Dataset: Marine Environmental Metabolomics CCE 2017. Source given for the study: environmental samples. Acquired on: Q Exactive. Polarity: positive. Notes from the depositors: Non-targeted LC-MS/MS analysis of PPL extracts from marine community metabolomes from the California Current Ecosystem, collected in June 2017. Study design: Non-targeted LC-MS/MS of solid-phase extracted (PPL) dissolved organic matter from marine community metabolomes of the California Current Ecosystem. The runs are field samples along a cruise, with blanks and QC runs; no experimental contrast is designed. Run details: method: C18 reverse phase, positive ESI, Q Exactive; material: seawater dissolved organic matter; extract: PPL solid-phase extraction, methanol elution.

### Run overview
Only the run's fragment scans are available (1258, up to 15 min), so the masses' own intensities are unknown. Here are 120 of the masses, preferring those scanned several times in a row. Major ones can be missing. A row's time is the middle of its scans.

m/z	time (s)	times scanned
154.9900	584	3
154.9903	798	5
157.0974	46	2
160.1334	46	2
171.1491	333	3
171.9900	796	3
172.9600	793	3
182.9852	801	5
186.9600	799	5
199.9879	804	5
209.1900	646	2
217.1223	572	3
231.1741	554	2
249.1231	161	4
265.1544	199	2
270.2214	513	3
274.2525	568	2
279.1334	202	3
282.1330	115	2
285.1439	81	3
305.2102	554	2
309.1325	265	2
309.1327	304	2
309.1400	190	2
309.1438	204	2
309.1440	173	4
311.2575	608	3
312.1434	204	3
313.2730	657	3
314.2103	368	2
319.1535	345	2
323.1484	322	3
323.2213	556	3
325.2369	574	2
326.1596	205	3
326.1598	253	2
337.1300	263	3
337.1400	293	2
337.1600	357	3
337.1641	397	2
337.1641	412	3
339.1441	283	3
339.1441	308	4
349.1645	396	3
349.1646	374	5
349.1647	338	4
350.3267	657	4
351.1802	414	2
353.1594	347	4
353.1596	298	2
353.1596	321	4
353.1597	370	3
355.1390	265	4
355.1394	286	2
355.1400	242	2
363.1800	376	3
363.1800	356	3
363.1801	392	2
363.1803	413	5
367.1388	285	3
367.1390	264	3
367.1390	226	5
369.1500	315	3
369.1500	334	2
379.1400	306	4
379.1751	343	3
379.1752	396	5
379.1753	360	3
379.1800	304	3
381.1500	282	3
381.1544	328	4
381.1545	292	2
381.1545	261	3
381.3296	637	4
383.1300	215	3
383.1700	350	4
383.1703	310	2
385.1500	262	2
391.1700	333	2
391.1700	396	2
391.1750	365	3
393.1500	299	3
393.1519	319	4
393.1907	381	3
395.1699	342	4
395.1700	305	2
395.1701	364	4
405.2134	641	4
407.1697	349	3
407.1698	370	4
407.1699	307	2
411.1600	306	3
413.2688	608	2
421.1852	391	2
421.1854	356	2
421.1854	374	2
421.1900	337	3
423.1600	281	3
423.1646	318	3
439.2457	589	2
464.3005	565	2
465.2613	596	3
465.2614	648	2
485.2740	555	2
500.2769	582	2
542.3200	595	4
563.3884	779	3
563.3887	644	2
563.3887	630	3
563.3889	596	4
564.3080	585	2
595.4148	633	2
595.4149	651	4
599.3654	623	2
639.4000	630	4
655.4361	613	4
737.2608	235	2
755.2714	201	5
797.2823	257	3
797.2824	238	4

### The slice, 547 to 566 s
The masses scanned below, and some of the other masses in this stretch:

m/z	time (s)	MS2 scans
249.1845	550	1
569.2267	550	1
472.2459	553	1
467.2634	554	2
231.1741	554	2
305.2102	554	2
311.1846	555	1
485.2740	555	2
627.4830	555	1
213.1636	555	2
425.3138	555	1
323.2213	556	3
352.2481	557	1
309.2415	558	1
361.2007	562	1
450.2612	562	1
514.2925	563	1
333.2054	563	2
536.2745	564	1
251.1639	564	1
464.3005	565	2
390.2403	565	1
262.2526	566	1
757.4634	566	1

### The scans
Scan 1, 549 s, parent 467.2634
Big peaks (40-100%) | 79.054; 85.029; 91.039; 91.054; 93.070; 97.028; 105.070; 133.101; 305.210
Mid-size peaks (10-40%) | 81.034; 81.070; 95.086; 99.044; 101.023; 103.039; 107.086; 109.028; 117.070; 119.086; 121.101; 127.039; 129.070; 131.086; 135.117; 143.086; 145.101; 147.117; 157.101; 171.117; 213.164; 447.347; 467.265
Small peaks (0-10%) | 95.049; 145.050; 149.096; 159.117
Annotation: Likely the lipid MGMG 16:4 (C25H40O9, [M+H-H2O]+). Estimated probability 0.78.
Peak assignments:
- 79.054 = C6H7+
- 81.034 = C5H5O+
- 81.070 = C6H9+
- 85.029 = C4H5O2+
- 91.039 = C3H7O3+
- 91.054 = C7H7+
- 93.070 = C7H9+
- 95.049 = C6H7O+
- 95.086 = C7H11+
- 97.028 = C5H5O2+
- 99.044 = C5H7O2+
- 101.023 = C4H5O3+
- 103.039 = C4H7O3+
- 105.070 = C8H9+
- 107.086 = C8H11+
- 109.028 = C6H5O2+
- 117.070 = C9H9+
- 119.086 = C9H11+
- 121.101 = C9H13+
- 127.039 = C6H7O3+
- 129.070 = C10H9+
- 131.086 = C10H11+
- 133.101 = C10H13+
- 135.117 = C10H15+
- 143.086 = C11H11+
- 145.050 = C6H9O4+
- 147.117 = C11H15+
- 149.096 = C10H13O+
- 159.117 = C12H15+
- 171.117 = C13H15+
- 213.164 = C16H21+
- 305.210 = C19H29O3+
- 467.265 = C25H39O8+ (precursor)

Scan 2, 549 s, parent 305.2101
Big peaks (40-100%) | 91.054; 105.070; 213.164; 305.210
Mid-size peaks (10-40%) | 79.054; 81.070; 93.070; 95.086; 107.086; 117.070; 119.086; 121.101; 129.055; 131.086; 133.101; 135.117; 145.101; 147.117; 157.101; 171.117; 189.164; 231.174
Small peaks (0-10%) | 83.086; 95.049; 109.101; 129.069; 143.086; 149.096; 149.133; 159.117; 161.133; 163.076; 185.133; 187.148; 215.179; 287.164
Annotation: A weak lead: MG 16:4, C19H30O4, [M+H-H2O]+. Estimated probability 0.64.
Peak assignments:
- 79.054 = C6H7+
- 81.070 = C6H9+
- 83.086 = C6H11+
- 91.054 = C7H7+
- 93.070 = C7H9+
- 95.049 = C6H7O+
- 95.086 = C7H11+
- 105.070 = C8H9+
- 107.086 = C8H11+
- 109.101 = C8H13+
- 117.070 = C9H9+
- 119.086 = C9H11+
- 121.101 = C9H13+
- 129.055 = C6H9O3+
- 129.069 = C10H9+
- 131.086 = C10H11+
- 133.101 = C10H13+
- 135.117 = C10H15+
- 143.086 = C11H11+
- 147.117 = C11H15+
- 149.096 = C10H13O+
- 149.133 = C11H17+
- 159.117 = C12H15+
- 161.133 = C12H17+
- 163.076 = C10H11O2+
- 171.117 = C13H15+
- 185.133 = C14H17+
- 187.148 = C14H19+
- 189.164 = C14H21+
- 213.164 = C16H21+ (loss of C3H8O3)
- 215.179 = C16H23+ (loss of C3H6O3)
- 231.174 = C16H23O+ (loss of C3H6O2)
- 305.210 = C19H29O3+ (precursor)

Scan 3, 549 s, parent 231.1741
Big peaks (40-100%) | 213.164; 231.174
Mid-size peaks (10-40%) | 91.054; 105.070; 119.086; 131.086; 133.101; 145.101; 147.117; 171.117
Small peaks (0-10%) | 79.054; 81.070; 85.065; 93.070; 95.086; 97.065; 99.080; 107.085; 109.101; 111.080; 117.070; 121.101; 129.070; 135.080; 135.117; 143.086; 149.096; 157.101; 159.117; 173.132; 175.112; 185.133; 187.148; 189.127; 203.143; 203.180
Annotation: The ion is C16H23O+. Estimated probability 1.00.
Peak assignments:
- 79.054 = C6H7+
- 81.070 = C6H9+
- 91.054 = C7H7+
- 93.070 = C7H9+
- 95.086 = C7H11+
- 97.065 = C6H9O+
- 105.070 = C8H9+
- 107.085 = C8H11+
- 117.070 = C9H9+
- 119.086 = C9H11+
- 121.101 = C9H13+
- 129.070 = C10H9+
- 131.086 = C10H11+
- 133.101 = C10H13+ (loss of C6H10O)
- 135.080 = C9H11O+ (loss of C7H12)
- 135.117 = C10H15+ (loss of C6H8O)
- 143.086 = C11H11+ (loss of C5H12O)
- 147.117 = C11H15+ (loss of C5H8O)
- 149.096 = C10H13O+ (loss of C6H10)
- 159.117 = C12H15+ (loss of C4H8O)
- 171.117 = C13H15+ (loss of C3H8O)
- 185.133 = C14H17+ (loss of C2H6O)
- 187.148 = C14H19+ (loss of C2H4O)
- 203.180 = C15H23+ (loss of CO)
- 213.164 = C16H21+ (loss of H2O)
- 231.174 = C16H23O+ (precursor)

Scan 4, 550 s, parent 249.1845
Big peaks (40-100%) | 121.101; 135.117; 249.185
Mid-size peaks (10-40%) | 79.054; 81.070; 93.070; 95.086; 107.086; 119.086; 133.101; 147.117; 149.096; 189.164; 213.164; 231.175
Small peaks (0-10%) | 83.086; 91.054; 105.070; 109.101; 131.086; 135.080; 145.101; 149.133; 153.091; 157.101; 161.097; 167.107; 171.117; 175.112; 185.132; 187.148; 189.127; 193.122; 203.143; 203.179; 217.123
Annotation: The ion is C16H25O2+. Estimated probability 1.00.
Peak assignments:
- 79.054 = C6H7+
- 81.070 = C6H9+
- 83.086 = C6H11+
- 91.054 = C7H7+
- 93.070 = C7H9+
- 95.086 = C7H11+
- 105.070 = C8H9+
- 107.086 = C8H11+
- 109.101 = C8H13+
- 119.086 = C9H11+
- 121.101 = C9H13+
- 131.086 = C10H11+
- 133.101 = C10H13+
- 135.080 = C9H11O+
- 135.117 = C10H15+
- 147.117 = C11H15+
- 149.096 = C10H13O+
- 149.133 = C11H17+
- 153.091 = C9H13O2+ (loss of C7H12)
- 161.097 = C11H13O+ (loss of C5H12O)
- 167.107 = C10H15O2+ (loss of C6H10)
- 171.117 = C13H15+
- 175.112 = C12H15O+ (loss of C4H10O)
- 185.132 = C14H17+
- 187.148 = C14H19+ (loss of C2H6O2)
- 189.127 = C13H17O+ (loss of C3H8O)
- 189.164 = C14H21+ (loss of C2H4O2)
- 193.122 = C12H17O2+ (loss of C4H8)
- 203.143 = C14H19O+ (loss of C2H6O)
- 203.179 = C15H23+ (loss of CH2O2)
- 213.164 = C16H21+ (loss of 2 H2O)
- 231.175 = C16H23O+ (loss of H2O)
- 249.185 = C16H25O2+ (precursor)

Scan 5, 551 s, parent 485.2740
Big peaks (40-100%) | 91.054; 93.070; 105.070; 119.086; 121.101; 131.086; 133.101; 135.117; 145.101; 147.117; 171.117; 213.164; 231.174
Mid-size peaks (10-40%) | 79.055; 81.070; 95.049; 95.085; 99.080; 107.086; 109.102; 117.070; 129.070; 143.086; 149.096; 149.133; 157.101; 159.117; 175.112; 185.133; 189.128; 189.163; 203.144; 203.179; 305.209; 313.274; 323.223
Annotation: A weak lead: MGMG 16:4, C25H40O9, [M+H]+. Estimated probability 0.60.
Peak assignments:
- 79.055 = C6H7+
- 81.070 = C6H9+
- 91.054 = C7H7+
- 93.070 = C7H9+
- 95.049 = C6H7O+
- 95.085 = C7H11+
- 99.080 = C6H11O+
- 105.070 = C8H9+
- 107.086 = C8H11+
- 109.102 = C8H13+
- 117.070 = C9H9+
- 119.086 = C9H11+
- 121.101 = C9H13+
- 129.070 = C10H9+
- 131.086 = C10H11+
- 133.101 = C10H13+
- 135.117 = C10H15+
- 143.086 = C11H11+
- 147.117 = C11H15+
- 149.096 = C10H13O+
- 149.133 = C11H17+
- 159.117 = C12H15+
- 171.117 = C13H15+
- 175.112 = C12H15O+
- 185.133 = C14H17+
- 189.128 = C13H17O+
- 189.163 = C14H21+
- 203.144 = C14H19O+
- 203.179 = C15H23+
- 213.164 = C16H21+
- 231.174 = C16H23O+
- 313.274 = C19H37O3+

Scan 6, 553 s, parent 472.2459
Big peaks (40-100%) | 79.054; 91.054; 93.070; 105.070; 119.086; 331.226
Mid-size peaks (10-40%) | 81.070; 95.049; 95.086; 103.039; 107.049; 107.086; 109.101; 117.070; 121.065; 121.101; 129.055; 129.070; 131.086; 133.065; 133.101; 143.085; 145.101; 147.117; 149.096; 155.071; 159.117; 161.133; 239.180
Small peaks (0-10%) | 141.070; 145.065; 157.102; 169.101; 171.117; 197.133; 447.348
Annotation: Lipid: LPE 18:5 (C23H38NO7P, [M+H]+). Double-bond position and branching are not determined.
Peak assignments:
- 79.054 = C6H7+
- 81.070 = C6H9+
- 91.054 = C7H7+
- 93.070 = C7H9+
- 95.049 = C6H7O+
- 95.086 = C7H11+
- 103.039 = C4H7O3+
- 105.070 = C8H9+
- 107.049 = C7H7O+
- 107.086 = C8H11+
- 109.101 = C8H13+
- 117.070 = C9H9+
- 119.086 = C9H11+
- 121.065 = C8H9O+
- 121.101 = C9H13+
- 129.055 = C6H9O3+
- 129.070 = C10H9+
- 131.086 = C10H11+
- 133.065 = C9H9O+
- 133.101 = C10H13+
- 141.070 = C11H9+
- 143.085 = C11H11+
- 145.065 = C10H9O+
- 147.117 = C11H15+
- 149.096 = C10H13O+
- 155.071 = C8H11O3+
- 159.117 = C12H15+
- 161.133 = C12H17+
- 169.101 = C13H13+
- 171.117 = C13H15+
- 197.133 = C15H17+
- 239.180 = C18H23+
- 331.226 = C21H31O3+

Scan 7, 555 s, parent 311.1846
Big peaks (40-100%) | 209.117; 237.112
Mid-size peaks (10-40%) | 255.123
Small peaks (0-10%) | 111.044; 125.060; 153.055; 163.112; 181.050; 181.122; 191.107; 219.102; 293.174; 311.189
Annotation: Ion C17H27O5+, likely [M+H]+ of C17H26O5; structure open. Estimated probability 0.83.
Peak assignments:
- 111.044 = C6H7O2+
- 153.055 = C8H9O3+
- 181.050 = C9H9O4+
- 191.107 = C12H15O2+
- 209.117 = C12H17O3+
- 237.112 = C13H17O4+ (loss of C4H10O)
- 255.123 = C13H19O5+ (loss of C4H8)
- 293.174 = C17H25O4+ (loss of H2O)
- 311.189 = C17H27O5+ (precursor)

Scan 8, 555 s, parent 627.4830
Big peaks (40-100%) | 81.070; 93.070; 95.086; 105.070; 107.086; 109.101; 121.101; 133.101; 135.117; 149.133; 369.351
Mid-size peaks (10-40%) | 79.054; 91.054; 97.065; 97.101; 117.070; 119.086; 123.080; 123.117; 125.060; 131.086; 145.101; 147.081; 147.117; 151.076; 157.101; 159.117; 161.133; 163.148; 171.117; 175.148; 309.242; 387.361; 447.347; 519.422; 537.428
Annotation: Ion C36H67O8+, likely [M+H]+ of C36H66O8; structure open. Estimated probability 0.83.
Peak assignments:
- 79.054 = C6H7+
- 81.070 = C6H9+
- 91.054 = C7H7+
- 93.070 = C7H9+
- 95.086 = C7H11+
- 97.065 = C6H9O+
- 97.101 = C7H13+
- 105.070 = C8H9+
- 107.086 = C8H11+
- 109.101 = C8H13+
- 117.070 = C9H9+
- 119.086 = C9H11+
- 121.101 = C9H13+
- 123.080 = C8H11O+
- 123.117 = C9H15+
- 125.060 = C7H9O2+
- 131.086 = C10H11+
- 133.101 = C10H13+
- 135.117 = C10H15+
- 147.081 = C10H11O+
- 147.117 = C11H15+
- 149.133 = C11H17+
- 151.076 = C9H11O2+
- 159.117 = C12H15+
- 161.133 = C12H17+
- 163.148 = C12H19+
- 171.117 = C13H15+
- 175.148 = C13H19+
- 309.242 = C19H33O3+
- 387.361 = C27H47O+

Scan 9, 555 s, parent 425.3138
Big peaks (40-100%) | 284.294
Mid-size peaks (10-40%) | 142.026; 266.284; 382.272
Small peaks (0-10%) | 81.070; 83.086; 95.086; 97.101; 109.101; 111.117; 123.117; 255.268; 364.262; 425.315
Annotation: Ion C20H46N2O5P+, likely [M+H]+ of C20H45N2O5P; structure open. Estimated probability 0.93.
Ranked candidates for C20H45N2O5P [M+H]+:
- CCCCCCCCCCCCCCCC(O)C(N)COP(=O)(O)OCCN (in silico): 0.19
- other: 0.81
Peak assignments:
- 81.070 = C6H9+
- 83.086 = C6H11+
- 95.086 = C7H11+
- 109.101 = C8H13+
- 142.026 = C2H9NO4P+
- 266.284 = C18H36N+
- 284.294 = C18H38NO+
- 382.272 = C18H41NO5P+ (loss of C2H5N)
- 425.315 = C20H46N2O5P+ (precursor)

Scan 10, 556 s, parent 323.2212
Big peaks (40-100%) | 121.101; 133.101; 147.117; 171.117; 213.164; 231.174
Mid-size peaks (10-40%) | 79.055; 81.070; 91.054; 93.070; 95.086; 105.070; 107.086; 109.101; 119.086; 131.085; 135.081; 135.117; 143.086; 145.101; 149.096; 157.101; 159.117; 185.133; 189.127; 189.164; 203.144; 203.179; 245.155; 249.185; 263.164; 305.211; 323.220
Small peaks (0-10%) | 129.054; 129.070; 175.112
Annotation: Appears at about the same time as scan 2, and the two masses fit one molecule, C19H30O4, as [M+H-H2O]+ there and [M+H]+ here. The ion is then C19H31O4+.
Peak assignments:
- 79.055 = C6H7+
- 81.070 = C6H9+
- 91.054 = C7H7+
- 93.070 = C7H9+
- 95.086 = C7H11+
- 105.070 = C8H9+
- 107.086 = C8H11+
- 109.101 = C8H13+
- 119.086 = C9H11+
- 121.101 = C9H13+
- 129.054 = C6H9O3+
- 129.070 = C10H9+
- 131.085 = C10H11+
- 133.101 = C10H13+
- 135.081 = C9H11O+
- 135.117 = C10H15+
- 143.086 = C11H11+
- 147.117 = C11H15+
- 149.096 = C10H13O+
- 159.117 = C12H15+
- 171.117 = C13H15+
- 175.112 = C12H15O+
- 189.127 = C13H17O+
- 189.164 = C14H21+
- 203.144 = C14H19O+
- 203.179 = C15H23+
- 213.164 = C16H21+
- 231.174 = C16H23O+ (loss of C3H8O3)
- 249.185 = C16H25O2+ (loss of C3H6O2)
- 263.164 = C16H23O3+ (loss of C3H8O)
- 305.211 = C19H29O3+ (loss of H2O)
- 323.220 = C19H31O4+ (precursor)

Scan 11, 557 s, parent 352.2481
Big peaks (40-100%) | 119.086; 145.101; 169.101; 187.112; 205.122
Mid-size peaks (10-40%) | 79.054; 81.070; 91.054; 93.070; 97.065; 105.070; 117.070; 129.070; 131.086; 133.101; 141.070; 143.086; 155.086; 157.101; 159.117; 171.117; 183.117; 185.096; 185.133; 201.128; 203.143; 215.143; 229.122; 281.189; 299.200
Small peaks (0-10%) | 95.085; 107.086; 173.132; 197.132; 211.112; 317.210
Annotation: Ion C20H34NO4+, likely [M+NH4]+ of C20H30O4; structure open. Estimated probability 0.99.
Peak assignments:
- 79.054 = C6H7+
- 81.070 = C6H9+
- 91.054 = C7H7+
- 93.070 = C7H9+
- 95.085 = C7H11+
- 97.065 = C6H9O+
- 105.070 = C8H9+
- 107.086 = C8H11+
- 117.070 = C9H9+
- 119.086 = C9H11+
- 129.070 = C10H9+
- 131.086 = C10H11+
- 133.101 = C10H13+
- 141.070 = C11H9+
- 143.086 = C11H11+
- 155.086 = C12H11+
- 159.117 = C12H15+
- 169.101 = C13H13+
- 171.117 = C13H15+
- 173.132 = C13H17+
- 183.117 = C14H15+
- 185.096 = C13H13O+
- 185.133 = C14H17+
- 187.112 = C13H15O+
- 203.143 = C14H19O+
- 205.122 = C13H17O2+
- 281.189 = C20H25O+
- 299.200 = C20H27O2+ (loss of 2 H2O + NH3)

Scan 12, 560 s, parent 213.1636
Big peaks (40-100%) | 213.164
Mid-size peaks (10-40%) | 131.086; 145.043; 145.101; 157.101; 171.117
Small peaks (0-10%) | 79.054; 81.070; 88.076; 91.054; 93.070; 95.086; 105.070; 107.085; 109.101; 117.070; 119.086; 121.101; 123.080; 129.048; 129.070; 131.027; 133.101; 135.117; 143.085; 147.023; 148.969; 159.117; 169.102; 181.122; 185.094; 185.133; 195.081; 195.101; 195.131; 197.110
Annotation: The ion is C16H21+. Estimated probability 1.00.
Peak assignments:
- 79.054 = C6H7+
- 81.070 = C6H9+
- 91.054 = C7H7+
- 93.070 = C7H9+
- 95.086 = C7H11+
- 105.070 = C8H9+
- 107.085 = C8H11+
- 109.101 = C8H13+
- 117.070 = C9H9+ (loss of C7H12)
- 119.086 = C9H11+ (loss of C7H10)
- 121.101 = C9H13+ (loss of C7H8)
- 129.070 = C10H9+ (loss of C6H12)
- 131.086 = C10H11+ (loss of C6H10)
- 135.117 = C10H15+ (loss of C6H6)
- 143.085 = C11H11+ (loss of C5H10)
- 159.117 = C12H15+ (loss of C4H6)
- 171.117 = C13H15+ (loss of C3H6)
- 185.133 = C14H17+ (loss of C2H4)
- 213.164 = C16H21+ (precursor)

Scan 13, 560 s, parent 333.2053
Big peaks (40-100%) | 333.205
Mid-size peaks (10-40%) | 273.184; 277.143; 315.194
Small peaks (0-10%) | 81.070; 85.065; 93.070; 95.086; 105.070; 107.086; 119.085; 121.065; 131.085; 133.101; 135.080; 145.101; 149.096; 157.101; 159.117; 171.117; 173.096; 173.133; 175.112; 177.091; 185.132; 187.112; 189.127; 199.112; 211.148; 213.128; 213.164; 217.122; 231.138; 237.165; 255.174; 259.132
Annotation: Ion C20H29O4+, likely [M+H]+ of C20H28O4; structure open. Estimated probability 0.80.
Peak assignments:
- 81.070 = C6H9+
- 85.065 = C5H9O+
- 93.070 = C7H9+
- 95.086 = C7H11+
- 105.070 = C8H9+
- 107.086 = C8H11+
- 119.085 = C9H11+
- 121.065 = C8H9O+
- 131.085 = C10H11+
- 133.101 = C10H13+
- 135.080 = C9H11O+
- 149.096 = C10H13O+
- 159.117 = C12H15+
- 171.117 = C13H15+
- 173.096 = C12H13O+
- 173.133 = C13H17+
- 175.112 = C12H15O+
- 177.091 = C11H13O2+
- 185.132 = C14H17+
- 187.112 = C13H15O+
- 189.127 = C13H17O+
- 199.112 = C14H15O+
- 211.148 = C16H19+
- 213.128 = C15H17O+
- 213.164 = C16H21+
- 217.122 = C14H17O2+
- 231.138 = C15H19O2+
- 255.174 = C18H23O+ (loss of C2H6O3)
- 259.132 = C16H19O3+ (loss of C4H10O)
- 273.184 = C18H25O2+ (loss of C2H4O2)
- 277.143 = C16H21O4+ (loss of C4H8)
- 333.205 = C20H29O4+ (precursor)

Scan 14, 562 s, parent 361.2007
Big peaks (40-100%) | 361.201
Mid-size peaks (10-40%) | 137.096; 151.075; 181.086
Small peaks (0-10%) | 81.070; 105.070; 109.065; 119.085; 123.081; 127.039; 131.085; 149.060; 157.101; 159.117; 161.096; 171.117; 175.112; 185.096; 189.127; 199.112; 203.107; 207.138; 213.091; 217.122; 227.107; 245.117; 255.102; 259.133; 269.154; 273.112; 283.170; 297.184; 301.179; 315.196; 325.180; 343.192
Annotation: The ion is C21H29O5+. Estimated probability 1.00.
Peak assignments:
- 81.070 = C6H9+
- 105.070 = C8H9+
- 109.065 = C7H9O+
- 119.085 = C9H11+
- 123.081 = C8H11O+
- 127.039 = C6H7O3+
- 131.085 = C10H11+
- 137.096 = C9H13O+
- 149.060 = C9H9O2+
- 151.075 = C9H11O2+
- 159.117 = C12H15+
- 161.096 = C11H13O+
- 171.117 = C13H15+
- 175.112 = C12H15O+
- 181.086 = C10H13O3+
- 185.096 = C13H13O+
- 189.127 = C13H17O+
- 199.112 = C14H15O+
- 203.107 = C13H15O2+
- 207.138 = C13H19O2+
- 213.091 = C14H13O2+
- 217.122 = C14H17O2+
- 227.107 = C15H15O2+
- 245.117 = C15H17O3+
- 259.133 = C16H19O3+
- 269.154 = C18H21O2+ (loss of C3H8O3)
- 273.112 = C16H17O4+ (loss of C5H12O)
- 283.170 = C19H23O2+ (loss of C2H6O3)
- 301.179 = C19H25O3+ (loss of C2H4O2)
- 315.196 = C20H27O3+ (loss of CH2O2)
- 325.180 = C21H25O3+ (loss of 2 H2O)
- 343.192 = C21H27O4+ (loss of H2O)
- 361.201 = C21H29O5+ (precursor)

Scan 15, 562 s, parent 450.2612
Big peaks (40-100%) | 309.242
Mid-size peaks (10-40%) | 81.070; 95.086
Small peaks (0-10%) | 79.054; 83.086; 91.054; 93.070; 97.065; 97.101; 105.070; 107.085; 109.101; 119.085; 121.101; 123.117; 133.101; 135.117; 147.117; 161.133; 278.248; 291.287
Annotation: [M+H]+ of LPE 16:2, C21H40NO7P (rule-based lipid annotation). The chain is known only by its carbons and double bonds.
Peak assignments:
- 81.070 = C6H9+
- 83.086 = C6H11+
- 93.070 = C7H9+
- 95.086 = C7H11+
- 109.101 = C8H13+
- 309.242 = C19H33O3+

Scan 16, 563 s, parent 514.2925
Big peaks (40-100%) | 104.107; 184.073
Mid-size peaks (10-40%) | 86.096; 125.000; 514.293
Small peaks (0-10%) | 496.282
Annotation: lysophosphatidylcholine; LPC 18:5; C26H44NO7P; [M+H]+.
Peak assignments:
- 86.096 = C5H12N+
- 104.107 = C5H14NO+
- 125.000 = C2H6O4P+
- 184.073 = C5H15NO4P+
- 496.282 = C26H43NO6P+ (loss of H2O)
- 514.293 = C26H45NO7P+ (precursor)

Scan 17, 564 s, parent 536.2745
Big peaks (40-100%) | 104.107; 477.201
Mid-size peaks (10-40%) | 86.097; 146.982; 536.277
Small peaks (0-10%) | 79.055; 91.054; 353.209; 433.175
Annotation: Appears at about the same time as scan 16, and together they fit one molecule, C26H44NO7P, as [M+H]+ there and [M+Na]+ here. A weak lead: LPC 18:5, C26H44NO7P, [M+Na]+. Estimated probability 0.55.
Peak assignments:
- 86.097 = C5H12N+
- 104.107 = C5H14NO+
- 146.982 = C2H5NaO4P+
- 477.201 = C23H35NaO7P+ (loss of C3H9N)
- 536.277 = C26H44NNaO7P+ (precursor)

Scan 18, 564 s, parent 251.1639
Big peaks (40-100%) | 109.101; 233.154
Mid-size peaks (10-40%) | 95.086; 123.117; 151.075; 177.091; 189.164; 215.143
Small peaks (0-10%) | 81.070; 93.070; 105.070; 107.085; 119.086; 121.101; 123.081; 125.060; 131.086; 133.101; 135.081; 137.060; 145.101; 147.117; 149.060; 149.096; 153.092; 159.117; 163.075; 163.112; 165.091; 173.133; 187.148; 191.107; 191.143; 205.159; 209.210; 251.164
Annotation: Ion C15H23O3+, likely [M+H]+ of C15H22O3; structure open. Estimated probability 0.99.
Peak assignments:
- 81.070 = C6H9+
- 95.086 = C7H11+
- 105.070 = C8H9+
- 107.085 = C8H11+
- 109.101 = C8H13+
- 119.086 = C9H11+
- 121.101 = C9H13+
- 123.117 = C9H15+
- 131.086 = C10H11+
- 133.101 = C10H13+
- 147.117 = C11H15+
- 151.075 = C9H11O2+
- 153.092 = C9H13O2+ (loss of C6H10O)
- 163.075 = C10H11O2+ (loss of C5H12O)
- 165.091 = C10H13O2+ (loss of C5H10O)
- 177.091 = C11H13O2+ (loss of C4H10O)
- 187.148 = C14H19+ (loss of CH2O2 + H2O)
- 189.164 = C14H21+ (loss of CH2O3)
- 191.107 = C12H15O2+ (loss of C3H8O)
- 215.143 = C15H19O+ (loss of 2 H2O)
- 233.154 = C15H21O2+ (loss of H2O)
- 251.164 = C15H23O3+ (precursor)

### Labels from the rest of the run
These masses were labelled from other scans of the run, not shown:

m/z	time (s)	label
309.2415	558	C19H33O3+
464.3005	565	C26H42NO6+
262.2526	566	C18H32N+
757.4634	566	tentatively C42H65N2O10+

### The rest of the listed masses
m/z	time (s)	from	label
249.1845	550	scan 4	C16H25O2+
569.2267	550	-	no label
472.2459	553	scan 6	LPE 18:5, C23H38NO7P [M+H]+
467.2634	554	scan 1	likely MGMG 16:4, C25H40O9 [M+H-H2O]+
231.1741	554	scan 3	C16H23O+
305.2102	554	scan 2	tentatively MG 16:4, C19H30O4 [M+H-H2O]+
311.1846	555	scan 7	probably C17H26O5 [M+H]+
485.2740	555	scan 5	tentatively MGMG 16:4, C25H40O9 [M+H]+
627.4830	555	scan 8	probably C36H66O8 [M+H]+
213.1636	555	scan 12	C16H21+
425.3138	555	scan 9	probably C20H45N2O5P [M+H]+
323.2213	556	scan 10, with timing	probably [M+H]+ of the molecule that gives 305.2102 (tentatively MG 16:4)
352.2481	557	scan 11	probably C20H30O4 [M+NH4]+
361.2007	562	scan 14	C21H29O5+
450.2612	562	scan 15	LPE 16:2, C21H40NO7P [M+H]+
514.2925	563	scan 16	LPC 18:5, C26H44NO7P [M+H]+
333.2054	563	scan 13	probably C20H28O4 [M+H]+
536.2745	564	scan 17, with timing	probably [M+Na]+ of the molecule that gives 514.2925 (LPC 18:5)
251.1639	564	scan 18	probably C15H22O3 [M+H]+
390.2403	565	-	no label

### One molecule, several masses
- At 554 s, 2 masses probably come from one molecule, tentatively MG 16:4 (C19H30O4): 305.2102 [M+H-H2O]+ and 323.2213 [M+H]+.
- At 563 s, 2 masses probably come from one molecule, LPC 18:5 (C26H44NO7P): 514.2925 [M+H]+ and 536.2745 [M+Na]+.